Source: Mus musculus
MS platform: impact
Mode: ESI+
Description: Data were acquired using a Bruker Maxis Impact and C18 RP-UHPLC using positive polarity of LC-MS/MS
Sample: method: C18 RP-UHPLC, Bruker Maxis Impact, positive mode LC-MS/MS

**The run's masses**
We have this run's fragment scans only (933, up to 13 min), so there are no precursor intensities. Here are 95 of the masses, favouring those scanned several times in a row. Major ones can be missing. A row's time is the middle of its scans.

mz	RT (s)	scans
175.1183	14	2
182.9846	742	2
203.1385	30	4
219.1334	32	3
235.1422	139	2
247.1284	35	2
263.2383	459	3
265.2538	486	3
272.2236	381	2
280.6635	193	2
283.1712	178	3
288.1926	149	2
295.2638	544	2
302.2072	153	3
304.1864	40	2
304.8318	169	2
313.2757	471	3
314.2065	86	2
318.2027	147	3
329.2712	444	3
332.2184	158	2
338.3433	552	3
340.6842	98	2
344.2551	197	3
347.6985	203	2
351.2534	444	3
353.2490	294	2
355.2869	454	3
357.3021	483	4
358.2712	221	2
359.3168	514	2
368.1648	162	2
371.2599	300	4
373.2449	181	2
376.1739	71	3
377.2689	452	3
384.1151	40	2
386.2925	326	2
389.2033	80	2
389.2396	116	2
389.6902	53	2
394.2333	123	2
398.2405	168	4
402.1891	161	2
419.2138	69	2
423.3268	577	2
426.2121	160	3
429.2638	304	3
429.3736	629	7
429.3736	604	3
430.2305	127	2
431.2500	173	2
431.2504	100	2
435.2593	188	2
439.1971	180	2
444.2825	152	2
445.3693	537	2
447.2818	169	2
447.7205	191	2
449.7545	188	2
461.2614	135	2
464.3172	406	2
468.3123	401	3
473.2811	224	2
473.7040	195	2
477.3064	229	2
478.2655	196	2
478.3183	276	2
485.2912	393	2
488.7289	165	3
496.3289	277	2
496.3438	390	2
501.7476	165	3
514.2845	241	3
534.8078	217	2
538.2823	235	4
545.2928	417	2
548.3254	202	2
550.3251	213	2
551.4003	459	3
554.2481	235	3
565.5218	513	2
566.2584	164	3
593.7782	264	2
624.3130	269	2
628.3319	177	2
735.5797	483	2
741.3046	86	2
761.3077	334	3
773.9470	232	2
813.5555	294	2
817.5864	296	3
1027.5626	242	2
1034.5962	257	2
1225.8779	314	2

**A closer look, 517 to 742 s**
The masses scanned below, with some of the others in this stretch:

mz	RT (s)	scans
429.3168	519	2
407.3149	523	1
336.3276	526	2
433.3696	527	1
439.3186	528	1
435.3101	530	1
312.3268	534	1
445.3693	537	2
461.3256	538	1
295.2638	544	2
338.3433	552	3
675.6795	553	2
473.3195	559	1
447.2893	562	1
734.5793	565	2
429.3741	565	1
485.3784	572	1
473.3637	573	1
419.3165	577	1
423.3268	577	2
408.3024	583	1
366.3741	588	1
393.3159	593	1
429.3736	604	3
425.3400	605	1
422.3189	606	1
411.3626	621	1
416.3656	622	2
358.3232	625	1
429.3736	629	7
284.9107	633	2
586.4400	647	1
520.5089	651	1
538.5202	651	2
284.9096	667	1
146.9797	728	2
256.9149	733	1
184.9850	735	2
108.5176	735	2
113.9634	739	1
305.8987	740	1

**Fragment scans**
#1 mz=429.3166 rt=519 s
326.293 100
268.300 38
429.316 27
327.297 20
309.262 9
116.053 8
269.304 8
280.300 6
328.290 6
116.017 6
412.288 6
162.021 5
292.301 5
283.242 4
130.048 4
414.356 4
Ion C23H45N2O3S+, likely [M+H]+ of C23H44N2O3S; structure open. Confidence 0.76.
Fragment ions: 116.017 C4H6NOS+ | 116.053 C5H10NS+ | 268.300 C18H38N+ (C5H7NO3S lost) | 280.300 C19H38N+ (C4H7NO3S lost) | 292.301 C20H38N+ (C3H7NO3S lost) | 309.262 C20H37S+ (C3H8N2O3 lost) | 412.288 C23H42NO3S+ (NH3 lost) | 429.316 C23H45N2O3S+ precursor
Chance of each structure for C23H44N2O3S [M+H]+: CCCCCCCCCCCCCCCCCC1NC(C(=O)NCC(=O)O)CS1 (in silico) (0.10) | CCCCCCCCC=CCCCCCCCCNC(CS)C(=O)NCC(=O)O (in silico) (0.07) | something else (0.83)

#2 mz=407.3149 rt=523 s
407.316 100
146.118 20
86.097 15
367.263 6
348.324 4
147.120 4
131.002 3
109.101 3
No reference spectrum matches. No confident formula. Fragments with one fitting formula: 109.101 C8H13+, 86.097 C5H12N+.

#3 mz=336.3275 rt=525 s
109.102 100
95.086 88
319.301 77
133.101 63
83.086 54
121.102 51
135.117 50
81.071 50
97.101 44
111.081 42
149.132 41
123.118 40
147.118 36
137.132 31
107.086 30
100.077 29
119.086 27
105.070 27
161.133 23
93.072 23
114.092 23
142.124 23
Ion C22H42NO+, likely [M+H]+ of C22H41NO; structure open. Confidence 0.94.
Fragment ions: 81.071 C6H9+ | 83.086 C6H11+ | 93.072 C7H9+ | 95.086 C7H11+ | 97.101 C7H13+ | 100.077 C5H10NO+ | 105.070 C8H9+ | 107.086 C8H11+ | 109.102 C8H13+ | 111.081 C7H11O+ | 114.092 C6H12NO+ | 119.086 C9H11+ | 121.102 C9H13+ | 123.118 C9H15+ | 133.101 C10H13+ | 135.117 C10H15+ | 137.132 C10H17+ (C12H25NO lost) | 142.124 C8H16NO+ (C14H26 lost) | 147.118 C11H15+ | 149.132 C11H17+ (C11H25NO lost) | 161.133 C12H17+ | 319.301 C22H39O+ (NH3 lost)

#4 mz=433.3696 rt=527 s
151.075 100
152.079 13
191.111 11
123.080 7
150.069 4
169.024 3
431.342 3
Ion C28H49O3+, likely [M+H]+ of C28H48O3; structure open. Confidence 0.96.
Fragment ions: 123.080 C8H11O+ | 151.075 C9H11O2+

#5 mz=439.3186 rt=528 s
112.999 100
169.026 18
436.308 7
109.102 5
Ion C22H48O6P+, likely [M+H]+ of C22H47O6P; structure open. Confidence 0.78.
Fragment ions: 109.102 C8H13+ | 112.999 CH6O4P+ | 169.026 C4H10O5P+
Chance of each structure for C22H47O6P [M+H]+: mLPA(O-18:0), CCCCCCCCCCCCCCCCCCOCC(O)COP(=O)(O)OC (0.43) | CCCCCCCCCCCCCCCCOCC(COCC)OP(=O)(O)OC (0.18) | something else (0.39)

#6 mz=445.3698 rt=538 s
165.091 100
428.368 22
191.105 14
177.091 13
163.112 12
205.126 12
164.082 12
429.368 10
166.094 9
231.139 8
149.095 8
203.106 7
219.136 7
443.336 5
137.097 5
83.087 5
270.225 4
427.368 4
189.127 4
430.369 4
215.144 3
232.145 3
Composition C29H49O3+; not identified further. Confidence 1.00. Likely class: Prenol lipids.
Fragment ions: 83.087 C6H11+ | 137.097 C9H13O+ | 163.112 C11H15O+ | 165.091 C10H13O2+ | 177.091 C11H13O2+ | 203.106 C13H15O2+ | 231.139 C15H19O2+
Chance of each structure for C29H48O3 [M+H]+: Cc1c(C)c2c(c(C)c1O)CC(=O)C(C)(CCCC(C)CCCC(C)CCCC(C)C)O2 (0.07) | Cc1c(C)c2c(c(C)c1O)CCC(C)(CCCC(C)CCCC(C)CCCC(C)C=O)O2 (in silico) (0.05) | something else (0.88)

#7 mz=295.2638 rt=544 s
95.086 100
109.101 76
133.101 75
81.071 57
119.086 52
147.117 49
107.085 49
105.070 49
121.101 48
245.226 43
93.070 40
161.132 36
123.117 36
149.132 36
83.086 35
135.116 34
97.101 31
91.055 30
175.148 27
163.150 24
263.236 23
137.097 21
Probably FA 18:2 methyl ester, C19H34O2, as [M+H]+. Confidence 0.79.
Fragment ions: 81.071 C6H9+ | 83.086 C6H11+ | 91.055 C7H7+ | 93.070 C7H9+ | 95.086 C7H11+ | 97.101 C7H13+ (C12H22O2 lost) | 105.070 C8H9+ | 107.085 C8H11+ (C11H24O2 lost) | 109.101 C8H13+ (C11H22O2 lost) | 119.086 C9H11+ | 121.101 C9H13+ (C10H22O2 lost) | 123.117 C9H15+ (C10H20O2 lost) | 133.101 C10H13+ | 135.116 C10H15+ (C9H20O2 lost) | 137.097 C9H13O+ (C10H22O lost) | 147.117 C11H15+ | 149.132 C11H17+ (C8H18O2 lost) | 161.132 C12H17+ | 163.150 C12H19+ (C7H16O2 lost) | 245.226 C18H29+ | 263.236 C18H31O+ (CH4O lost)

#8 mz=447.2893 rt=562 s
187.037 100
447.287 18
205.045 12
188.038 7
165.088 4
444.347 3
Ion C28H40NaO3+, likely [M+Na]+ of C28H40O3; structure open. Confidence 0.91.
Fragment ions: 187.037 C9H8NaO3+ | 447.287 C28H40NaO3+ precursor

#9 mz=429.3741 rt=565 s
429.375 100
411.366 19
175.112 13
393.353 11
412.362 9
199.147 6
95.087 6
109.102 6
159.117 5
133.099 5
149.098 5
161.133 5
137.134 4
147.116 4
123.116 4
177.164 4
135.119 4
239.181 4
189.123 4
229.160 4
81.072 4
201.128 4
Ion C29H49O2+, likely [M+H]+ of C29H48O2; structure open. Confidence 0.84.
Fragment ions: 95.087 C7H11+ | 109.102 C8H13+ | 123.116 C9H15+ | 135.119 C10H15+ | 137.134 C10H17+ | 147.116 C11H15+ | 149.098 C10H13O+ | 159.117 C12H15+ | 161.133 C12H17+ | 175.112 C12H15O+ | 177.164 C13H21+ | 201.128 C14H17O+ | 229.160 C16H21O+ | 393.353 C29H45+ (2 H2O lost) | 411.366 C29H47O+ (H2O lost) | 429.375 C29H49O2+ precursor
Chance of each structure for C29H48O2 [M+H]+: CCC(CCC(C)C1CCC2C3C(=O)C=C4CC(O)CCC4(C)C3CCC12C)C(C)C (0.23) | 6alpha-hydroxystigmast-4-en-3-one, CCC(CCC(C)C1CCC2C3CC(O)C4=CC(=O)CCC4(C)C3CCC12C)C(C)C (0.10) | CCC(CCC(C)C1CCC2C3C(C=O)=C4CC(O)CCC4(C)C3CCC12C)C(C)C (0.05) | something else (0.62)

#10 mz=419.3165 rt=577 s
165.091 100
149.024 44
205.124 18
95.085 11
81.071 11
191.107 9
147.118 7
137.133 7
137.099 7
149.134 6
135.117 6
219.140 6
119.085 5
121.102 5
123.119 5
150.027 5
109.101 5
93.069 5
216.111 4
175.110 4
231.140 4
Tentatively 11'-Carboxy-alpha-chromanol, Cc1c(C)c2c(c(C)c1O)CCC(C)(CCCC(C)CCCC(C)CCC(=O)O)O2 or a related isomer (C26H42O4, [M+H]+). Confidence 0.50.
Fragment ions: 81.071 C6H9+ | 93.069 C7H9+ | 95.085 C7H11+ | 109.101 C8H13+ | 119.085 C9H11+ | 121.102 C9H13+ | 123.119 C9H15+ | 135.117 C10H15+ | 137.133 C10H17+ | 147.118 C11H15+ | 149.024 C8H5O3+ | 149.134 C11H17+ | 165.091 C10H13O2+ | 191.107 C12H15O2+ | 205.124 C13H17O2+ | 219.140 C14H19O2+

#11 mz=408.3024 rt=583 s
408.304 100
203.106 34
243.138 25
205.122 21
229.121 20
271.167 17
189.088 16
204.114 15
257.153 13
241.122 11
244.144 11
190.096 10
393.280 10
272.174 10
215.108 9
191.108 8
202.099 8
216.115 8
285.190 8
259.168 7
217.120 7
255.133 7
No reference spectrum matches. Ranked ion formulas (unconfirmed): C26H38N3O+ 0.16.

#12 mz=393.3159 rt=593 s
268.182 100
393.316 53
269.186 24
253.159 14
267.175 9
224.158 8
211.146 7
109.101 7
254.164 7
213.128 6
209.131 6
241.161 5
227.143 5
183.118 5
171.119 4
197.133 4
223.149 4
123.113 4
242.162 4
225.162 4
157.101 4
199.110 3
Best ion formula, uncertain: C28H41O+. This spectrum alone may not be enough to confirm it. Confidence 0.67.
Fragment ions: 109.101 C8H13+ | 171.119 C13H15+ | 183.118 C14H15+ | 197.133 C15H17+ (C13H24O lost) | 213.128 C15H17O+ (C13H24 lost) | 223.149 C17H19+ (C11H22O lost) | 227.143 C16H19O+ (C12H22 lost) | 241.161 C17H21O+ (C11H20 lost) | 253.159 C18H21O+ (C10H20 lost) | 267.175 C19H23O+ (C9H18 lost) | 393.316 C28H41O+ precursor
Chance of each structure for C28H40O [M+H]+: Ergosta-4,6,8(14),22-tetraen-3-one, CC(C)C(C)C=CC(C)C1CCC2=C3C=CC4=CC(=O)CCC4(C)C3CCC21C (0.26) | something else (0.74)

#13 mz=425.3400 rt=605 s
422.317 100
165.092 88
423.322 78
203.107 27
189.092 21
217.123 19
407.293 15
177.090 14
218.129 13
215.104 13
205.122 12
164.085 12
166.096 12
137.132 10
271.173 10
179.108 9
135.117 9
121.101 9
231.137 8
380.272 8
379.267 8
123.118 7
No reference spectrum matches. Ranked ion formulas (unconfirmed): C24H45N2O4+ 0.43. Fragments with one fitting formula: 135.117 C10H15+, 123.118 C9H15+.

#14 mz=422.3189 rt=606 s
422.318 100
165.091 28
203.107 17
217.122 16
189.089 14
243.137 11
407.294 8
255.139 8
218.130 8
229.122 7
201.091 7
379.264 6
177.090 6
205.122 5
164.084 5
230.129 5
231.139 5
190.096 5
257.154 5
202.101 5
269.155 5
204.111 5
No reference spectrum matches. Ranked ion formulas (unconfirmed): C27H40N3O+ 0.14.

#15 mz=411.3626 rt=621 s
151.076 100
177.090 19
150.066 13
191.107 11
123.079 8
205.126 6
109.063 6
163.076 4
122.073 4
Best ion formula, uncertain: C29H47O+. Another ion of the same compound would help confirm this. Some main peaks are unassigned, so the spectrum may be mixed.

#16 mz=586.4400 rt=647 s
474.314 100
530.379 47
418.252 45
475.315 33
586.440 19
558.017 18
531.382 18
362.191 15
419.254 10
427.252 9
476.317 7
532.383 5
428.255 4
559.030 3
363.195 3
Ion C36H61NO3P+, likely [M+H]+ of C36H60NO3P; structure open. Confidence 0.81.
Fragment ions: 362.191 C20H29NO3P+ | 418.252 C24H37NO3P+ (C12H24 lost) | 474.314 C28H45NO3P+ (C8H16 lost) | 530.379 C32H53NO3P+ (C4H8 lost) | 586.440 C36H61NO3P+ precursor
Chance of each structure for C36H60NO3P [M+H]+: CCCCN(CCCC)P(=O)(Oc1ccc(C(C)(C)C)cc1C(C)(C)C)Oc1ccc(C(C)(C)C)cc1C(C)(C)C (in silico) (0.11) | CC(C)(C)c1cc(C(C)(C)C)c(OP(N)(=O)Oc2c(C(C)(C)C)cc(C(C)(C)C)cc2C(C)(C)C)c(C(C)(C)C)c1 (in silico) (0.03) | something else (0.86)

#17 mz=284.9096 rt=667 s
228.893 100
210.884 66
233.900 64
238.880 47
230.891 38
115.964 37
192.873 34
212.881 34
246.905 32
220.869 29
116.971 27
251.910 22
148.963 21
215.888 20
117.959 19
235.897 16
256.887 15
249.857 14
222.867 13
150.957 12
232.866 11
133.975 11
Reads as inorganic or metal-containing ion. Confidence 0.80.

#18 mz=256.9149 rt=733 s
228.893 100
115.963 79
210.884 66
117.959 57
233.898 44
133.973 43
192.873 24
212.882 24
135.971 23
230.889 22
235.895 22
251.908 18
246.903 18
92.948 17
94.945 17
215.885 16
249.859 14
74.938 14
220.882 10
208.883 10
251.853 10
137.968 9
Reads as inorganic or metal-containing ion. Confidence 0.80.

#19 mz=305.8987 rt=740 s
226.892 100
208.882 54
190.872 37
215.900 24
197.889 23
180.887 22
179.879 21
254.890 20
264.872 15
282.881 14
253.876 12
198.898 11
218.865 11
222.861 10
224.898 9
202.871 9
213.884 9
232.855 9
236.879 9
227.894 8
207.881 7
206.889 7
Reads as inorganic or metal-containing ion. Confidence 0.80.

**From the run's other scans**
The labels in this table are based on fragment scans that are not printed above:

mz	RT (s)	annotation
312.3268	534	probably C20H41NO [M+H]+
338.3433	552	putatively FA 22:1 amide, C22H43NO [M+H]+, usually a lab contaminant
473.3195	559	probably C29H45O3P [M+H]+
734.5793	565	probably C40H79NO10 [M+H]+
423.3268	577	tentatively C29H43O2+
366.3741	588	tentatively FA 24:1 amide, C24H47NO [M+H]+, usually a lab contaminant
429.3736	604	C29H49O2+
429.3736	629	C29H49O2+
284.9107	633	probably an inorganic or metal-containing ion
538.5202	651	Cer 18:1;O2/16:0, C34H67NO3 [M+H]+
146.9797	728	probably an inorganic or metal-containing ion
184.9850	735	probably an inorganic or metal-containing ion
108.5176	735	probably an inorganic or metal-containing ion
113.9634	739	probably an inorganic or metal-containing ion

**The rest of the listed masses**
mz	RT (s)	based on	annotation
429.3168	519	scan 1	probably C23H44N2O3S [M+H]+
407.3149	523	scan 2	unknown
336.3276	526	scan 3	probably C22H41NO [M+H]+
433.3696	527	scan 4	probably C28H48O3 [M+H]+
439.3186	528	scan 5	probably C22H47O6P [M+H]+
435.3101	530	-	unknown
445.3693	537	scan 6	C29H49O3+
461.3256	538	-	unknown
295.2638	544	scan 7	likely FA 18:2 methyl ester, C19H34O2 [M+H]+
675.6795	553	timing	probably [2M+H]+ of the molecule that gives 338.3433 (putatively FA 22:1 amide), usually a lab contaminant
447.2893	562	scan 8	probably C28H40O3 [M+Na]+
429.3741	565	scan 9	probably C29H48O2 [M+H]+
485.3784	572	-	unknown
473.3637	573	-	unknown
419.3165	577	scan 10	tentatively 11'-Carboxy-alpha-chromanol or an isomer, C26H42O4 [M+H]+
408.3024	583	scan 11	unknown
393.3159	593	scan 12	tentatively C28H41O+
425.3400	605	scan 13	unknown
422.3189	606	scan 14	unknown
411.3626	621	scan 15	tentatively C29H47O+ (the spectrum may be mixed)
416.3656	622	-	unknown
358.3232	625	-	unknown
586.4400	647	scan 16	probably C36H60NO3P [M+H]+
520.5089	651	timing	probably [M+H-H2O]+ of the molecule that gives 538.5202 (Cer 18:1;O2/16:0)
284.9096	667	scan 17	probably an inorganic or metal-containing ion
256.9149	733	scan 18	probably an inorganic or metal-containing ion
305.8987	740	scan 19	probably an inorganic or metal-containing ion

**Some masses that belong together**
- At 552 s, 2 masses probably come from one molecule, putatively FA 22:1 amide (C22H43NO), usually a lab contaminant: 338.3433 [M+H]+ and 675.6795 [2M+H]+.
- At 651 s, 2 masses probably come from one molecule, Cer 18:1;O2/16:0 (C34H67NO3): 538.5202 [M+H]+ and 520.5089 [M+H-H2O]+.